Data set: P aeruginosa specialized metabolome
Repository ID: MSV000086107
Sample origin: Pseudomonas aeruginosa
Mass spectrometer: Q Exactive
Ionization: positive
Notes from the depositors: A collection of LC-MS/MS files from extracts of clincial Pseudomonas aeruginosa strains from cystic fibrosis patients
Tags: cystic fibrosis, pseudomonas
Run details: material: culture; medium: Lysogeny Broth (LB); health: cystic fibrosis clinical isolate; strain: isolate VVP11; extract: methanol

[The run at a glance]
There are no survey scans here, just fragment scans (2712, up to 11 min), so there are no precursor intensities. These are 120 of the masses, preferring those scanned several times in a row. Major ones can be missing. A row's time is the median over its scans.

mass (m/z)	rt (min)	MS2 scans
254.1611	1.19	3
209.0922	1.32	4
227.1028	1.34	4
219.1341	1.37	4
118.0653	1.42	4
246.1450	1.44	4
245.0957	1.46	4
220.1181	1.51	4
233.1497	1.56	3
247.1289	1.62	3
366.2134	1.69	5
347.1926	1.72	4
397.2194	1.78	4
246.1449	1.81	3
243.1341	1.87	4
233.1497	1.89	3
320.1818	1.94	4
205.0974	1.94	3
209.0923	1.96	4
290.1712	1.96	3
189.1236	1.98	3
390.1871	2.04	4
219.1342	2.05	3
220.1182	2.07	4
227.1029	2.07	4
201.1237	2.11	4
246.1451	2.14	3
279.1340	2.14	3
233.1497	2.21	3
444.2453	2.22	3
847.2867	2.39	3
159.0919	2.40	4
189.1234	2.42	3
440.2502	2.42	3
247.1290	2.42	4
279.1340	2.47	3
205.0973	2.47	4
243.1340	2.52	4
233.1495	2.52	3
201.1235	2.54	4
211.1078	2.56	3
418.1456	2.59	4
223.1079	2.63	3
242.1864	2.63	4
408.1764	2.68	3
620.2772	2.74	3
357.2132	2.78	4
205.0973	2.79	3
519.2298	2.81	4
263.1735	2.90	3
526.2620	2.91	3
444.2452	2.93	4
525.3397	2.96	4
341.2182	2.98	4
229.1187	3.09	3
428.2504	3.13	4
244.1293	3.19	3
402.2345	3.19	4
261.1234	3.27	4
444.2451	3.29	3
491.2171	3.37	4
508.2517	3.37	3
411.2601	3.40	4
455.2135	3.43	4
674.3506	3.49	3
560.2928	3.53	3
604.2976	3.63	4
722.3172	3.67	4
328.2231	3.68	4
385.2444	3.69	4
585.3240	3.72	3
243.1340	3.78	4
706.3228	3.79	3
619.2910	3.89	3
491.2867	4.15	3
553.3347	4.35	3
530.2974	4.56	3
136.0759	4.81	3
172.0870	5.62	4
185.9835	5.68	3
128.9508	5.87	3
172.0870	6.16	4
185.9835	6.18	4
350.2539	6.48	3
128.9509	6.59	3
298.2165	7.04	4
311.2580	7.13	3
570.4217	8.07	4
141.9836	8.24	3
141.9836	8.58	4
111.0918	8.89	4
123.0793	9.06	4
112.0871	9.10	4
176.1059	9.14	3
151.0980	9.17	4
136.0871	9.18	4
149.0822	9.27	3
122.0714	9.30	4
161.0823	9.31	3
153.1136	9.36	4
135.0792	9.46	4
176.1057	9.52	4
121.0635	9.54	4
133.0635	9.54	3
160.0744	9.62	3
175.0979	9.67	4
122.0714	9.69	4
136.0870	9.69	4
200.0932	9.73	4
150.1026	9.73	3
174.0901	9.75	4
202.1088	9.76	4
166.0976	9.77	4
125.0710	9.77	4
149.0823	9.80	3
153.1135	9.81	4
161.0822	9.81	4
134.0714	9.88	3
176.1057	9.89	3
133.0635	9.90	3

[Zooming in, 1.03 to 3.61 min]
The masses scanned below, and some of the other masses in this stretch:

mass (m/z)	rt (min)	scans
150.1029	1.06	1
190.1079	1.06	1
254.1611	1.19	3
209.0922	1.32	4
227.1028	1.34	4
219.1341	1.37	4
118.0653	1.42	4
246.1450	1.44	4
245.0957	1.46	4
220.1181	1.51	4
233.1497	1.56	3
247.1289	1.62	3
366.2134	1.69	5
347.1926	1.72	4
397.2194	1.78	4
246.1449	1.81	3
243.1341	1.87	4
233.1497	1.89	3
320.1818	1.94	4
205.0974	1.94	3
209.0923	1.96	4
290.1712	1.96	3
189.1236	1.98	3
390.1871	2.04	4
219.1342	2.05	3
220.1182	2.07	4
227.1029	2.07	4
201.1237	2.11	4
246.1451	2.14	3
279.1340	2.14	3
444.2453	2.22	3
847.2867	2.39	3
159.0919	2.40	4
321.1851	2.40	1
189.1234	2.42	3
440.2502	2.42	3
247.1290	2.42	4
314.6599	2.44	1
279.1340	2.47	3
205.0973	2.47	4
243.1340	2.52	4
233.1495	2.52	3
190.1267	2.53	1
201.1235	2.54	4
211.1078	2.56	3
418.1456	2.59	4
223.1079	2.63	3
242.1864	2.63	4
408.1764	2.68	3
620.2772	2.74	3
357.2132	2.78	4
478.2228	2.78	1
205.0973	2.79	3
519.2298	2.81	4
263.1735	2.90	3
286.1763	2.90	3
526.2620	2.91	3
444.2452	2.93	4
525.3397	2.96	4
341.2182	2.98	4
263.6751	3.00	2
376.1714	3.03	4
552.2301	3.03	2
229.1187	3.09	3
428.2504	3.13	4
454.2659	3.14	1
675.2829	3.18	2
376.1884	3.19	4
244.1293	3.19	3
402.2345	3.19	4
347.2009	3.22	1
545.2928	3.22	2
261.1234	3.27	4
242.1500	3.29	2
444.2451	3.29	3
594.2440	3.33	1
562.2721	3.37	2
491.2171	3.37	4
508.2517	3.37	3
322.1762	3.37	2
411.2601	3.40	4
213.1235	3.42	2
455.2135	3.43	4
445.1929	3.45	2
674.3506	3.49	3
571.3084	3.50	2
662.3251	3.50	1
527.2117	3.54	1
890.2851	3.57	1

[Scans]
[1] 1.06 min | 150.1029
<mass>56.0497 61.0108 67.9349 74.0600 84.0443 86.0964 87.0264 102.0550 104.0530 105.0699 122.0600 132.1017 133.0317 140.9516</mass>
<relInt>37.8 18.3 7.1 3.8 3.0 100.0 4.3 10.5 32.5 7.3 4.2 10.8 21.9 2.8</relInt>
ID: Small ions: 105.0699 C8H9+, 86.0964 C5H12N+, 56.0497 C3H6N+. Often a marker: 86.0964 (leucine or isoleucine immonium); isomers are possible.

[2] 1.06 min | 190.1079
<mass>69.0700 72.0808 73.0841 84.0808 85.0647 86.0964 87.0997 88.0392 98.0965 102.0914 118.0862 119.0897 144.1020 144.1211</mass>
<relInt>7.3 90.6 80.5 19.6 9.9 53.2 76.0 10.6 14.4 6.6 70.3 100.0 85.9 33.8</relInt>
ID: Ion formula C8H16NO4+; adduct and structure open. Confidence 1.00. Likely class: Carboxylic acids and derivatives.
Annotated peaks: 144.1020 C7H14NO2+ loss of CH2O2; 118.0862 C5H12NO2+ loss of C3H4O2; 102.0914 C5H12NO+ loss of C3H4O3; 98.0965 C6H12N+ loss of C2H4O4; 88.0392 C3H6NO2+; 86.0964 C5H12N+; 85.0647 C5H9O+; 84.0808 C5H10N+; 72.0808 C4H10N+; 69.0700 C5H9+

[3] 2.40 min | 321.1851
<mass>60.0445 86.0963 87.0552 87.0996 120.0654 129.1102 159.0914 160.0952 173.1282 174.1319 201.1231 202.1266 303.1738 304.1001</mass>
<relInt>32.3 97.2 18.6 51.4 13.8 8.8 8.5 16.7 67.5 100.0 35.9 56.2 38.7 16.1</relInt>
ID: Precursor loses H2O to 303.1738. Small ions: 173.1282 C8H17N2O2+, 159.0914 C10H11N2+, 120.0654 C4H10NO3+, 87.0552 C3H7N2O+, 86.0963 C5H12N+, 60.0445 C2H6NO+. Often a marker: 86.0963 (leucine or isoleucine immonium); isomers are possible.

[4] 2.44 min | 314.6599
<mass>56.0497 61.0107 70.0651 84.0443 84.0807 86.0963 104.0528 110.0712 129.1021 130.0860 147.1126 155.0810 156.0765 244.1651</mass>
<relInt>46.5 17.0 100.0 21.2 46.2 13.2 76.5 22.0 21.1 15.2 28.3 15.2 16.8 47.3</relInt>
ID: Small ions: 110.0712 C5H8N3+, 86.0963 C5H12N+, 84.0807 C5H10N+, 84.0443 C4H6NO+, 70.0651 C4H8N+, 56.0497 C3H6N+. Often a marker: 110.0712 (histidine immonium), 84.0807 (lysine or pipecolate immonium), 84.0443 (glutamate or glutamine fragment); isomers are possible.

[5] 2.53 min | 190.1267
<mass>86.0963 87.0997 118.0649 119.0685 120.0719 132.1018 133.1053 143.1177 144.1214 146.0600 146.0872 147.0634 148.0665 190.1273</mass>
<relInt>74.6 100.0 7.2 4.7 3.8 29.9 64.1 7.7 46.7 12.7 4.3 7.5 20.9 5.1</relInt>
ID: Ion formula C8H17N2O3+; adduct and structure open. What was isolated is the M+1 isotope of that ion.

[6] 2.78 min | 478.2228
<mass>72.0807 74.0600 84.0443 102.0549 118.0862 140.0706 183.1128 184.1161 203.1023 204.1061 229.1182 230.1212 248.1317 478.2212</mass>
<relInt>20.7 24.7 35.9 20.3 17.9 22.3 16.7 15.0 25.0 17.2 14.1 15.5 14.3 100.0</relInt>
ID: Small ions: 140.0706 C7H10NO2+, 118.0862 C5H12NO2+, 102.0549 C4H8NO2+, 84.0443 C4H6NO+, 74.0600 C3H8NO+, 72.0807 C4H10N+. Often a marker: 84.0443 (glutamate or glutamine fragment); isomers are possible. Formula candidates: C20H36N3O8S+, score 0.09.

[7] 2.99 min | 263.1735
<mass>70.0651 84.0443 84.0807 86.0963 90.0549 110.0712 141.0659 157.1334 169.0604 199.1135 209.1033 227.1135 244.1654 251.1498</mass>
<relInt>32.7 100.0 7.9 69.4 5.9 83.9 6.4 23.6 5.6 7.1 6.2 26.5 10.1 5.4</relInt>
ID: Small ions: 157.1334 C8H17N2O+, 141.0659 C6H9N2O2+, 90.0549 C3H8NO2+, 86.0963 C5H12N+, 84.0807 C5H10N+, 84.0443 C4H6NO+, 70.0651 C4H8N+. Often a marker: 86.0963 (leucine or isoleucine immonium), 84.0443 (glutamate or glutamine fragment), 70.0651 (proline immonium); isomers are possible.

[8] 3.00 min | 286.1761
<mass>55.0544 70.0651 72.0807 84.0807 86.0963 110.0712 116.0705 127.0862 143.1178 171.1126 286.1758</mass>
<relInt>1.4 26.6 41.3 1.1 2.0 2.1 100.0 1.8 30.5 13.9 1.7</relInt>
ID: Tentatively Ala-Val-Pro, CC(N)C(=O)NC(C(=O)N1CCCC1C(=O)O)C(C)C or a related isomer (C13H23N3O4, [M+H]+). Confidence 0.52. Likely class: Carboxylic acids and derivatives.
Annotated peaks: 286.1758 precursor; 171.1126 C8H15N2O2+; 143.1178 C7H15N2O+; 116.0705 C5H10NO2+; 72.0807 C4H10N+; 70.0651 C4H8N+

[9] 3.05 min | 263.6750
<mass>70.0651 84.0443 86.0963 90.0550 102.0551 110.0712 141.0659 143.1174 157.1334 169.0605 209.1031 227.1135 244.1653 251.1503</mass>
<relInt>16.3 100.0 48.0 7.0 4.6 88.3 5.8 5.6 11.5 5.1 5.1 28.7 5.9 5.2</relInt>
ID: No annotation.

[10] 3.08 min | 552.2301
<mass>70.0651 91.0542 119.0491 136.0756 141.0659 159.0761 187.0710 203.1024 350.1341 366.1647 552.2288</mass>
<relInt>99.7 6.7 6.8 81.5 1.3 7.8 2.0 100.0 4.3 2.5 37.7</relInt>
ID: Tentatively CC(NC(=O)C(N)CC(=O)O)C(=O)NC(Cc1ccc(O)cc1)C(=O)N1CCCC1C(=O)NC(CO)C(=O)O or a related isomer (C24H33N5O10, [M+H]+). Confidence 0.52. Likely class: Polypeptides.
Annotated peaks: 552.2288 precursor; 350.1341 C16H20N3O6+; 203.1024 C8H15N2O4+; 159.0761 C6H11N2O3+; 136.0756 C8H10NO+; 119.0491 C8H7O+; 91.0542 C7H7+; 70.0651 C4H8N+
Ranked candidates for C24H33N5O10 [M+H]+: CC(NC(=O)C(N)CC(=O)O)C(=O)NC(Cc1ccc(O)cc1)C(=O)N1CCCC1C(=O)NC(CO)C(=O)O: 0.24; NCC(=O)NC(CCC(=O)O)C(=O)NC(Cc1ccc(O)cc1)C(=O)N1CCCC1C(=O)NC(CO)C(=O)O (in silico): 0.03; not listed: 0.73

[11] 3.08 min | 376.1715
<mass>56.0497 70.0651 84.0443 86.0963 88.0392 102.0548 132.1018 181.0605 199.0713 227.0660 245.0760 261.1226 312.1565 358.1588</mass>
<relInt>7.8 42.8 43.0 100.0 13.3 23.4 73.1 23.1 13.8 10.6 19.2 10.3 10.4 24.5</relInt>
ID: Tentatively Glu-Asp-Ile, CCC(C)C(NC(=O)C(CC(=O)O)NC(=O)C(N)CCC(=O)O)C(=O)O or a related isomer (C15H25N3O8, [M+H]+). Confidence 0.51. Likely class: Polypeptides.
Annotated peaks: 261.1226 C14H17N2O3+; 245.0760 C9H13N2O6+; 227.0660 C9H11N2O5+; 199.0713 C8H11N2O4+; 181.0605 C8H9N2O3+; 132.1018 C6H14NO2+; 102.0548 C4H8NO2+; 88.0392 C3H6NO2+; 86.0963 C5H12N+; 84.0443 C4H6NO+; 70.0651 C4H8N+; 56.0497 C3H6N+
Ranked candidates for C15H25N3O8 [M+H]+: Glu-Asp-Ile, CCC(C)C(NC(=O)C(CC(=O)O)NC(=O)C(N)CCC(=O)O)C(=O)O: 0.27; Glu-Asp-Leu, CC(C)CC(NC(=O)C(CC(=O)O)NC(=O)C(N)CCC(=O)O)C(=O)O: 0.08; not listed: 0.65

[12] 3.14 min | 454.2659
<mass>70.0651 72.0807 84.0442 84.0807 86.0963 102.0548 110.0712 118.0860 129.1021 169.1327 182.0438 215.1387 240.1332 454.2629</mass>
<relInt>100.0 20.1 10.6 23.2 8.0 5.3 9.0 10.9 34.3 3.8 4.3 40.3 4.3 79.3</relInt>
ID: Small ions: 129.1021 C6H13N2O+, 118.0860 C5H12NO2+, 110.0712 C5H8N3+, 102.0548 C4H8NO2+, 86.0963 C5H12N+, 84.0807 C5H10N+, 84.0442 C4H6NO+, 72.0807 C4H10N+, 70.0651 C4H8N+. Often a marker: 84.0807 (lysine or pipecolate immonium), 70.0651 (proline immonium); isomers are possible. Formula candidates: C21H36N5O6+, score 0.16.

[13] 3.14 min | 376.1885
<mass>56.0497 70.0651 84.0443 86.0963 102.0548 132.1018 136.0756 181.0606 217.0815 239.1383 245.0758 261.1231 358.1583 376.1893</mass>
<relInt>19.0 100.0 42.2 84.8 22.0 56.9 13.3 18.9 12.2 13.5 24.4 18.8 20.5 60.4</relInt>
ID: Small ions: 136.0756 C8H10NO+, 132.1018 C6H14NO2+, 102.0548 C4H8NO2+, 86.0963 C5H12N+, 84.0443 C4H6NO+, 70.0651 C4H8N+, 56.0497 C3H6N+. Often a marker: 86.0963 (leucine or isoleucine immonium), 84.0443 (glutamate or glutamine fragment), 70.0651 (proline immonium); isomers are possible.

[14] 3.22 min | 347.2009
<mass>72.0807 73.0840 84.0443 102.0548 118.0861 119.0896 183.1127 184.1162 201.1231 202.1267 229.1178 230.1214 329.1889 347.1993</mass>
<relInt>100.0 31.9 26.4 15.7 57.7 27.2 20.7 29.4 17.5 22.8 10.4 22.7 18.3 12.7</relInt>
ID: C15H28N3O6+; most likely C15H27N3O6 as [M+H]+. No structure assigned. What was isolated is the M+1 isotope of that ion. Confidence 0.93.

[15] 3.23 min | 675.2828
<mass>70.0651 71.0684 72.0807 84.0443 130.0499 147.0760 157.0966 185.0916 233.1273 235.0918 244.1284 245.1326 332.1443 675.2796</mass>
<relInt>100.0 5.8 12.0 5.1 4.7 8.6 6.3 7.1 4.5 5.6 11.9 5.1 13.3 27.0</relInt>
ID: C27H43N6O14+; most likely C27H42N6O14 as [M+H]+. No structure assigned. A better scan would help confirm this. Confidence 0.85.
Annotated peaks: 675.2796 precursor; 332.1443 C13H22N3O7+; 244.1284 C10H18N3O4+; 235.0918 C8H15N2O6+; 185.0916 C8H13N2O3+; 157.0966 C7H13N2O2+; 147.0760 C5H11N2O3+; 130.0499 C5H8NO3+; 84.0443 C4H6NO+; 72.0807 C4H10N+; 70.0651 C4H8N+

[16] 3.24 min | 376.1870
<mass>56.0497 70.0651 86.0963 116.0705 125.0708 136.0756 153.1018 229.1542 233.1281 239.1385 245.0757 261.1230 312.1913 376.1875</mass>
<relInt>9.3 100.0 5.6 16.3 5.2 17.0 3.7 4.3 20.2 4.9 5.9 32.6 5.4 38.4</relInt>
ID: Tentatively Pro-Tyr-Pro, O=C(NC(Cc1ccc(O)cc1)C(=O)N1CCCC1C(=O)O)C1CCCN1 or a related isomer (C19H25N3O5, [M+H]+). Confidence 0.65.
Annotated peaks: 376.1875 precursor; 261.1230 C14H17N2O3+; 239.1385 C12H19N2O3+; 233.1281 C13H17N2O2+; 229.1542 C11H21N2O3+; 136.0756 C8H10NO+; 125.0708 C6H9N2O+; 116.0705 C5H10NO2+; 86.0963 C5H12N+; 70.0651 C4H8N+; 56.0497 C3H6N+

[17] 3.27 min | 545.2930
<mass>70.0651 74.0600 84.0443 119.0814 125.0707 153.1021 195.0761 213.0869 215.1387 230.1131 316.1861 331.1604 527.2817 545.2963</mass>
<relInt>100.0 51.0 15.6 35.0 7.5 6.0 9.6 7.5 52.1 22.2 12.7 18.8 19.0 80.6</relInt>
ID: Precursor loses H2O to 527.2817. Formula candidates: C23H41N6O9+, score 0.68. Top candidate: [M+H]+ of C23H40N6O9. Assuming C23H41N6O9+: peaks explained: 527.2817 C23H39N6O8+, 331.1604 C13H23N4O6+, 316.1861 C14H26N3O5+, 230.1131 C9H16N3O4+, 215.1387 C10H19N2O3+, 213.0869 C9H13N2O4+, 195.0761 C9H11N2O3+, 153.1021 C8H13N2O+, 125.0707 C6H9N2O+, 119.0814 C4H11N2O2+, 84.0443 C4H6NO+, 74.0600 C3H8NO+, 70.0651 C4H8N+.

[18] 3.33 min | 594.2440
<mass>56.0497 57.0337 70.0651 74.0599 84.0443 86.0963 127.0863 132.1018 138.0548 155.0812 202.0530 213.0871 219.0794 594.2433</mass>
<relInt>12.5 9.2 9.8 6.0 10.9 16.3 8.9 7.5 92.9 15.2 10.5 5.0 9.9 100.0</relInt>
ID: C23H40N5O11S+; most likely C23H39N5O11S as [M+H]+. No structure assigned. A better scan would help confirm this. Confidence 0.89.
Annotated peaks: 594.2433 precursor; 213.0871 C9H13N2O4+; 202.0530 C8H12NO3S+; 155.0812 C7H11N2O2+; 138.0548 C7H8NO2+; 132.1018 C6H14NO2+; 127.0863 C6H11N2O+; 86.0963 C5H12N+; 84.0443 C4H6NO+; 74.0599 C3H8NO+; 70.0651 C4H8N+; 57.0337 C3H5O+; 56.0497 C3H6N+

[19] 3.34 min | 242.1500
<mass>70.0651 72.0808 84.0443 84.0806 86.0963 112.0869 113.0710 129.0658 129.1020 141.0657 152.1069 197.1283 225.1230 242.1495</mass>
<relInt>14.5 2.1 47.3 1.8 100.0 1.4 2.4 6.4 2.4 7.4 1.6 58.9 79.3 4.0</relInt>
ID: Tentatively CC(C)CC1NC(=O)C(CCC(N)=O)NC1=O or a related isomer (C11H19N3O3, [M+H]+). Confidence 0.64. Likely class: Carboxylic acids and derivatives.
Annotated peaks: 242.1495 precursor; 225.1230 C11H17N2O3+ loss of NH3; 197.1283 C10H17N2O2+ loss of CH3NO; 141.0657 C6H9N2O2+; 129.0658 C5H9N2O2+; 86.0963 C5H12N+; 84.0443 C4H6NO+; 70.0651 C4H8N+

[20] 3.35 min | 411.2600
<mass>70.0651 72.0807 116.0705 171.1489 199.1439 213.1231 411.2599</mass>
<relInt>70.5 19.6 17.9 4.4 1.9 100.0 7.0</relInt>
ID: [M+H]+ of C20H34N4O5; probably CC(C)C(N)C(=O)NC(C(=O)N1CCCC1C(=O)N1CCCC1C(=O)O)C(C)C or a near isomer. Confidence 0.76. Likely class: Polypeptides.
Annotated peaks: 411.2599 precursor; 213.1231 C10H17N2O3+; 171.1489 C9H19N2O+; 116.0705 C5H10NO2+; 72.0807 C4H10N+; 70.0651 C4H8N+

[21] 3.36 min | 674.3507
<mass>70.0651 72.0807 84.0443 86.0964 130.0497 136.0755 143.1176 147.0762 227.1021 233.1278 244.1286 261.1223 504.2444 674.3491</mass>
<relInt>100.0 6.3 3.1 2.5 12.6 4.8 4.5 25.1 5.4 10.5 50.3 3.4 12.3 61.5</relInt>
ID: Tentatively CC(N)C(=O)NC(C(=O)N1CCCC1C(=O)NC(Cc1ccc(O)cc1)C(=O)N1CCCC1C(=O)NC(CCC(N)=O)C(=O)O)C(C)C or a related isomer (C32H47N7O9, [M+H]+). Confidence 0.56. Likely class: Carboxylic acids and derivatives.
Annotated peaks: 674.3491 precursor; 504.2444 C24H34N5O7+; 244.1286 C10H18N3O4+; 233.1278 C13H17N2O2+; 227.1021 C10H15N2O4+; 147.0762 C5H11N2O3+; 143.1176 C7H15N2O+; 136.0755 C8H10NO+; 130.0497 C5H8NO3+; 72.0807 C4H10N+; 70.0651 C4H8N+

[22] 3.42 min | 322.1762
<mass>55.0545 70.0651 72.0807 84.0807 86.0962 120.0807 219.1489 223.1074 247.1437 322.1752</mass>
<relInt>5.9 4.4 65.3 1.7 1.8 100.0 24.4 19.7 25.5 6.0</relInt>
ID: [M+H]+ of C16H23N3O4; probably Val-Phe-Gly, CC(C)C(N)C(=O)NC(Cc1ccccc1)C(=O)NCC(=O)O or a near isomer. Confidence 0.73. Likely class: Polypeptides.
Annotated peaks: 322.1752 precursor; 247.1437 C14H19N2O2+ loss of C2H5NO2; 223.1074 C11H15N2O3+ loss of C5H9NO; 219.1489 C13H19N2O+; 120.0807 C8H10N+; 72.0807 C4H10N+; 70.0651 C4H8N+; 55.0545 C4H7+

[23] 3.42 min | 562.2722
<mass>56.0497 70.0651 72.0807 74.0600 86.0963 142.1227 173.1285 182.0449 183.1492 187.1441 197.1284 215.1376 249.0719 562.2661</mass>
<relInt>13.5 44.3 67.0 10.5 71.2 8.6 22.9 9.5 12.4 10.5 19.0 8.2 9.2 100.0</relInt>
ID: Formula candidates: C23H40N5O11+, score 0.74. Top candidate: [M+H]+ of C23H39N5O11. Assuming C23H40N5O11+: peaks explained: 249.0719 C8H13N2O7+, 197.1284 C10H17N2O2+, 187.1441 C9H19N2O2+, 183.1492 C10H19N2O+, 182.0449 C8H8NO4+, 173.1285 C8H17N2O2+, 142.1227 C8H16NO+, 86.0963 C5H12N+, 74.0600 C3H8NO+, 72.0807 C4H10N+, 70.0651 C4H8N+, 56.0497 C3H6N+.

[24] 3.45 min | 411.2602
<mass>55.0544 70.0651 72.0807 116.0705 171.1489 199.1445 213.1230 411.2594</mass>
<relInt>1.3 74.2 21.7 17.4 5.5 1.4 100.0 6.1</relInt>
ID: [M+H]+ of C20H34N4O5; probably CC(C)C(N)C(=O)NC(C(=O)N1CCCC1C(=O)N1CCCC1C(=O)O)C(C)C or a near isomer. Confidence 0.75. Likely class: Polypeptides.
Annotated peaks: 411.2594 precursor; 213.1230 C10H17N2O3+; 171.1489 C9H19N2O+; 116.0705 C5H10NO2+; 72.0807 C4H10N+; 70.0651 C4H8N+

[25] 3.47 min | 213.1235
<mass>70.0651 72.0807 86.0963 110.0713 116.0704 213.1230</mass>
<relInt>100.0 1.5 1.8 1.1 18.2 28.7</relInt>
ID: Tentatively Pro-Pro, O=C(O)C1CCCN1C(=O)C1CCCN1 or a related isomer (C10H16N2O3, [M+H]+). Confidence 0.60. Likely class: Carboxylic acids and derivatives.
Annotated peaks: 213.1230 precursor; 116.0704 C5H10NO2+ loss of C5H7NO; 70.0651 C4H8N+

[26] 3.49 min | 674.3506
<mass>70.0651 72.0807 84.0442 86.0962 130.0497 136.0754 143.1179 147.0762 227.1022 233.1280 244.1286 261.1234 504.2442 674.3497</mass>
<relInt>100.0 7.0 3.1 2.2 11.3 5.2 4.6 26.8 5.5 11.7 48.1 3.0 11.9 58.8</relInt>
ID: Tentatively CC(N)C(=O)NC(C(=O)N1CCCC1C(=O)NC(Cc1ccc(O)cc1)C(=O)N1CCCC1C(=O)NC(CCC(N)=O)C(=O)O)C(C)C or a related isomer (C32H47N7O9, [M+H]+). Confidence 0.56. Likely class: Carboxylic acids and derivatives.
Annotated peaks: 674.3497 precursor; 504.2442 C24H34N5O7+; 244.1286 C10H18N3O4+; 233.1280 C13H17N2O2+; 227.1022 C10H15N2O4+; 147.0762 C5H11N2O3+; 143.1179 C7H15N2O+; 136.0754 C8H10NO+; 130.0497 C5H8NO3+; 72.0807 C4H10N+; 70.0651 C4H8N+

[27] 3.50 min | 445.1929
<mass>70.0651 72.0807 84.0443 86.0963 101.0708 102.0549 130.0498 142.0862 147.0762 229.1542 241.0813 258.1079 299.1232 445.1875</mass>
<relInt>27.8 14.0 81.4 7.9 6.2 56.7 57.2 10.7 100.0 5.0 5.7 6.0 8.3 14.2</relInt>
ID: Probably not a sample metabolite as such: magnesium adduct ion, MgC16H36NO9Cl+. Confidence 0.55.

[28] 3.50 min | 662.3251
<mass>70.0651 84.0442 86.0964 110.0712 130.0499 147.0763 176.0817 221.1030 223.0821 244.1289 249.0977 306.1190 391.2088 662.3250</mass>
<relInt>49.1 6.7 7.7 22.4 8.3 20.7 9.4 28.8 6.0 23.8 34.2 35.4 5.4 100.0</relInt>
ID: C29H44N9O9+; most likely C29H43N9O9 as [M+H]+. No structure assigned. Confidence 0.89. Likely class: Polypeptides. A better scan would help confirm this.
Annotated peaks: 662.3250 precursor; 391.2088 C18H27N6O4+; 244.1289 C10H18N3O4+; 223.0821 C9H11N4O3+; 221.1030 C10H13N4O2+; 176.0817 C9H10N3O+; 147.0763 C5H11N2O3+; 130.0499 C5H8NO3+; 110.0712 C5H8N3+; 86.0964 C5H12N+; 84.0442 C4H6NO+; 70.0651 C4H8N+

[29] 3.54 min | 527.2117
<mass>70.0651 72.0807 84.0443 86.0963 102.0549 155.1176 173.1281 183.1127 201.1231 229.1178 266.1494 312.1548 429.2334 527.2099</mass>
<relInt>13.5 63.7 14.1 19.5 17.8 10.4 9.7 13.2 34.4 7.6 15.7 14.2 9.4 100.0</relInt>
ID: C19H36N4O11P+; most likely C19H35N4O11P as [M+H]+. No structure assigned. A better scan would help confirm this. Confidence 0.92.
Annotated peaks: 527.2099 precursor; 429.2334 C19H33N4O7+ loss of H3PO4; 312.1548 C14H22N3O5+; 266.1494 C13H20N3O3+; 229.1178 C10H17N2O4+; 201.1231 C9H17N2O3+; 183.1127 C9H15N2O2+; 173.1281 C8H17N2O2+; 155.1176 C8H15N2O+; 102.0549 C4H8NO2+; 86.0963 C5H12N+; 84.0443 C4H6NO+; 72.0807 C4H10N+; 70.0651 C4H8N+

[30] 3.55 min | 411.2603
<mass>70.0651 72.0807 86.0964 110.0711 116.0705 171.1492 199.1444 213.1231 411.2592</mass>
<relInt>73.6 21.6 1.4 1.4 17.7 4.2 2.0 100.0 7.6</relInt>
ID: [M+H]+ of C20H34N4O5; probably CC(C)C(N)C(=O)NC(C(=O)N1CCCC1C(=O)N1CCCC1C(=O)O)C(C)C or a near isomer. Confidence 0.75. Likely class: Polypeptides.
Annotated peaks: 411.2592 precursor; 213.1231 C10H17N2O3+; 171.1492 C9H19N2O+; 116.0705 C5H10NO2+; 72.0807 C4H10N+; 70.0651 C4H8N+

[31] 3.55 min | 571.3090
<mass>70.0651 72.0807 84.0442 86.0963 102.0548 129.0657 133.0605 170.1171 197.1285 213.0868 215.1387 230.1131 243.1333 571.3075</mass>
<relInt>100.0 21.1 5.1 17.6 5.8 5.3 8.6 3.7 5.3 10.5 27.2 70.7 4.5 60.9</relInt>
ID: Formula candidates: C25H43N6O9+, score 0.85. Top candidate: [M+H]+ of C25H42N6O9. Assuming C25H43N6O9+: fragment formulas: 243.1333 C11H19N2O4+, 230.1131 C9H16N3O4+, 215.1387 C10H19N2O3+, 213.0868 C9H13N2O4+, 197.1285 C10H17N2O2+, 133.0605 C4H9N2O3+, 129.0657 C5H9N2O2+, 102.0548 C4H8NO2+, 86.0963 C5H12N+, 84.0442 C4H6NO+, 72.0807 C4H10N+, 70.0651 C4H8N+.

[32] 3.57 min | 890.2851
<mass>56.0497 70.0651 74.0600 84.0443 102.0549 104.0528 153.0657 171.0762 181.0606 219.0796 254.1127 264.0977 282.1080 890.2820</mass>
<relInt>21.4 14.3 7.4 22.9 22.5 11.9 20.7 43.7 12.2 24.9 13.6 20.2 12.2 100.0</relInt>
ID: Small ions: 171.0762 C7H11N2O3+, 153.0657 C7H9N2O2+, 102.0549 C4H8NO2+, 84.0443 C4H6NO+, 74.0600 C3H8NO+, 70.0651 C4H8N+, 56.0497 C3H6N+. Often a marker: 84.0443 (glutamate or glutamine fragment), 70.0651 (proline immonium); isomers are possible.

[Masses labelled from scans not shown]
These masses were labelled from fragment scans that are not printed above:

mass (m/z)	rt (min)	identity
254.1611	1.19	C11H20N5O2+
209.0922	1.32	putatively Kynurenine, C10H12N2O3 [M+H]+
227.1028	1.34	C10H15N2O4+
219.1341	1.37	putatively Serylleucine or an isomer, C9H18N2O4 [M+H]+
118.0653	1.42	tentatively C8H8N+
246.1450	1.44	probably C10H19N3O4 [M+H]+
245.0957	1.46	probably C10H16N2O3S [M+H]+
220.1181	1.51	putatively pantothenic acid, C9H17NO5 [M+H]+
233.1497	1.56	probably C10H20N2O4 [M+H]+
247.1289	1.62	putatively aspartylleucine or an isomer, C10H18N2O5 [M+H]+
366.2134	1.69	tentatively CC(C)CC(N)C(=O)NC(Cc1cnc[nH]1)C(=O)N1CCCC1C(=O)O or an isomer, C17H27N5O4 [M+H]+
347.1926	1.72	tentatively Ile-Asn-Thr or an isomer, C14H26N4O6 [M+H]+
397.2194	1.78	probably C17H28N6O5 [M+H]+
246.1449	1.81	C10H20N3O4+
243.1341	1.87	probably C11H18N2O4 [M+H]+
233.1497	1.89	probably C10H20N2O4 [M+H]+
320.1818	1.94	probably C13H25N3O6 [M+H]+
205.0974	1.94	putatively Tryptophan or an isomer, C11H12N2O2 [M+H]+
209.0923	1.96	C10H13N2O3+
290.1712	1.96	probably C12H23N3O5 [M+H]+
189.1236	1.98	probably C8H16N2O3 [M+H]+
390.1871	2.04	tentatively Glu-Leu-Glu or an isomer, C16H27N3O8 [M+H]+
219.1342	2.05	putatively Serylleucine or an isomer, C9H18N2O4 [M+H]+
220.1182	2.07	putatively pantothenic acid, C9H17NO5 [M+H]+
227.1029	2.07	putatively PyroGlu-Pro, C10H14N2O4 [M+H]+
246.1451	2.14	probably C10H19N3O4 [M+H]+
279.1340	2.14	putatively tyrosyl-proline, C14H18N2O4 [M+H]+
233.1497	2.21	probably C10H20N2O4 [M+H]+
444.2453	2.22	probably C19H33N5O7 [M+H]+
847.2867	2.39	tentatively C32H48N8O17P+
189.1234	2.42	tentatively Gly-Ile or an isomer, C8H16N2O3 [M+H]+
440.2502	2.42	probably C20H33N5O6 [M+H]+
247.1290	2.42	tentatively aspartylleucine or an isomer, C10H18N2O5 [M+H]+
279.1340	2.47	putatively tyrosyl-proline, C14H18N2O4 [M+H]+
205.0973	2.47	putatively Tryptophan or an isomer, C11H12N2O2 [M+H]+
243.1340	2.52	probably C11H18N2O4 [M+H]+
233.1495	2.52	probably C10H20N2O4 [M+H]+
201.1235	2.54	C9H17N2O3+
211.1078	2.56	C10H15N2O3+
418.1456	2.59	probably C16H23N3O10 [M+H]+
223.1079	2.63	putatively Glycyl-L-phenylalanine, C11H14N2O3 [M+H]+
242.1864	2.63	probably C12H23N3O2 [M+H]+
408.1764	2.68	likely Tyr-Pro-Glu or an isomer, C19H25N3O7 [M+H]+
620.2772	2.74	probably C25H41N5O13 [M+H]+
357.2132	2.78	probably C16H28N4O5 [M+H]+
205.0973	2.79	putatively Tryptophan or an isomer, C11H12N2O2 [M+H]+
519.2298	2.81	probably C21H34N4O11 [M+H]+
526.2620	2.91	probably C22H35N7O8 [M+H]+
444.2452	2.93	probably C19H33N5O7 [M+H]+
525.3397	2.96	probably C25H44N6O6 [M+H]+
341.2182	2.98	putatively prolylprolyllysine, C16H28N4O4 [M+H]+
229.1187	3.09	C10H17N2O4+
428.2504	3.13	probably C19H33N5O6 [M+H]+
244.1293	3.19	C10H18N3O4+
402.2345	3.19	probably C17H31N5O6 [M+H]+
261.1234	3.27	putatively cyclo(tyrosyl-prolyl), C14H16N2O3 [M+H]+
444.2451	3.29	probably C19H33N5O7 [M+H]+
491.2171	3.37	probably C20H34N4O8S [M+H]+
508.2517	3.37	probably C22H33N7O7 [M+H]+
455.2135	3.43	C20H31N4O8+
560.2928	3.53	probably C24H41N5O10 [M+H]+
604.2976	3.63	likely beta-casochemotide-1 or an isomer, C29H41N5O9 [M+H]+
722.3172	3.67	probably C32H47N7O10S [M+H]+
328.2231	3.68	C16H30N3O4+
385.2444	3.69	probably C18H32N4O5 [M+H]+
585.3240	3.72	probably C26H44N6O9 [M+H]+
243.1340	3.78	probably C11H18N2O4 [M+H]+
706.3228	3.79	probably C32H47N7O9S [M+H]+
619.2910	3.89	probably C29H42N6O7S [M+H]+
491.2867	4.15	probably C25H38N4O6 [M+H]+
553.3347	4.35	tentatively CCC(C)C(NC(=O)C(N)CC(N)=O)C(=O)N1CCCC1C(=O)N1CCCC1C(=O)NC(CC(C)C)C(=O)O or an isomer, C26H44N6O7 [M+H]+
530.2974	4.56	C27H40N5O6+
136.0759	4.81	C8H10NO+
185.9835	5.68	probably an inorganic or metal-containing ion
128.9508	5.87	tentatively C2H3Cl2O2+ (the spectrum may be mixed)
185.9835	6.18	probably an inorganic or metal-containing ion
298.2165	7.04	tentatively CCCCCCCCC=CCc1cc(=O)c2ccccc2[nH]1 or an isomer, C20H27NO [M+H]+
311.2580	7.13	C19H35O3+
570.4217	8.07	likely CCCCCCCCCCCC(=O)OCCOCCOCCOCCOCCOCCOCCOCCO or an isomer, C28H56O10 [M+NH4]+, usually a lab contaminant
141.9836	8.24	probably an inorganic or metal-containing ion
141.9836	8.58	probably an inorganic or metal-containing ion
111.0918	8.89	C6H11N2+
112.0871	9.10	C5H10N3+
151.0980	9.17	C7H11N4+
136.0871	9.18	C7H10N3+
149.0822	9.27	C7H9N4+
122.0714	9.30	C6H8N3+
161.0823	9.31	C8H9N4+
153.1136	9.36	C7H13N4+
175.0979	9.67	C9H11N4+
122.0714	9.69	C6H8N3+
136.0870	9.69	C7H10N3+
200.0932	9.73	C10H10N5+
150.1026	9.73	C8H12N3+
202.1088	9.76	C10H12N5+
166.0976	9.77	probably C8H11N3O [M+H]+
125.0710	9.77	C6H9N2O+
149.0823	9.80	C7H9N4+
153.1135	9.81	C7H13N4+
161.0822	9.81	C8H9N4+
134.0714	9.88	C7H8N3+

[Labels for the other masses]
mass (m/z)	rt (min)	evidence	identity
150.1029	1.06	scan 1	not assigned
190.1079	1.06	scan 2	C8H16NO4+
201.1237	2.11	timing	probably [M+H-H2O]+ of the molecule that gives 219.1342 (putatively Serylleucine or an isomer)
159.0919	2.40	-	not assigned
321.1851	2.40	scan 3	not assigned
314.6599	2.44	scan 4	not assigned
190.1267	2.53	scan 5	perhaps an isotope peak of C8H17N2O3+
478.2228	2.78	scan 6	not assigned
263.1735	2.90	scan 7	not assigned
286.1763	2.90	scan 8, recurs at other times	tentatively Ala-Val-Pro or an isomer, C13H23N3O4 [M+H]+ (perhaps background, or a peak's tail)
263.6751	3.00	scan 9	not assigned
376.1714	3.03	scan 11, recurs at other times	tentatively Glu-Asp-Ile or an isomer, C15H25N3O8 [M+H]+ (perhaps background, or a peak's tail)
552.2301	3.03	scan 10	tentatively CC(NC(=O)C(N)CC(=O)O)C(=O)NC(Cc1ccc(O)cc1)C(=O)N1CCCC1C(=O)NC(CO)C(=O)O or an isomer, C24H33N5O10 [M+H]+
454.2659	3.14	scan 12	not assigned
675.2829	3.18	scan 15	probably C27H42N6O14 [M+H]+
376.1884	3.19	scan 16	tentatively Pro-Tyr-Pro or an isomer, C19H25N3O5 [M+H]+
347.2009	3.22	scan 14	perhaps an isotope peak of C15H28N3O6+
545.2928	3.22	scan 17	not assigned
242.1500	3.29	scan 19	tentatively CC(C)CC1NC(=O)C(CCC(N)=O)NC1=O or an isomer, C11H19N3O3 [M+H]+
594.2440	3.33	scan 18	probably C23H39N5O11S [M+H]+
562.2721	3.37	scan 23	not assigned
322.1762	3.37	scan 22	likely Val-Phe-Gly or an isomer, C16H23N3O4 [M+H]+
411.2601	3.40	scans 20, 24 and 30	likely CC(C)C(N)C(=O)NC(C(=O)N1CCCC1C(=O)N1CCCC1C(=O)O)C(C)C or an isomer, C20H34N4O5 [M+H]+
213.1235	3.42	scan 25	tentatively Pro-Pro or an isomer, C10H16N2O3 [M+H]+
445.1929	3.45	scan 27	probably a magnesium adduct ion
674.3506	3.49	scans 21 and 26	tentatively CC(N)C(=O)NC(C(=O)N1CCCC1C(=O)NC(Cc1ccc(O)cc1)C(=O)N1CCCC1C(=O)NC(CCC(N)=O)C(=O)O)C(C)C or an isomer, C32H47N7O9 [M+H]+
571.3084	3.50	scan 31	not assigned
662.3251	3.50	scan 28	probably C29H43N9O9 [M+H]+
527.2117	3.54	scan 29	probably C19H35N4O11P [M+H]+
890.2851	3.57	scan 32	not assigned
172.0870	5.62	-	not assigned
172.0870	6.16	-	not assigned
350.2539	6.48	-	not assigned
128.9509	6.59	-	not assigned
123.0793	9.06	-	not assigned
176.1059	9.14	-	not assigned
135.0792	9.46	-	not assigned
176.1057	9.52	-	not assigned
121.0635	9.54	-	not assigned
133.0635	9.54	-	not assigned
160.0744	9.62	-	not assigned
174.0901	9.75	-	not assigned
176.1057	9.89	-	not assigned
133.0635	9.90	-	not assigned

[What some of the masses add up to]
- At 2.05 min, 2 masses probably come from one molecule, putatively Serylleucine or an isomer (C9H18N2O4): 219.1342 [M+H]+ and 201.1237 [M+H-H2O]+.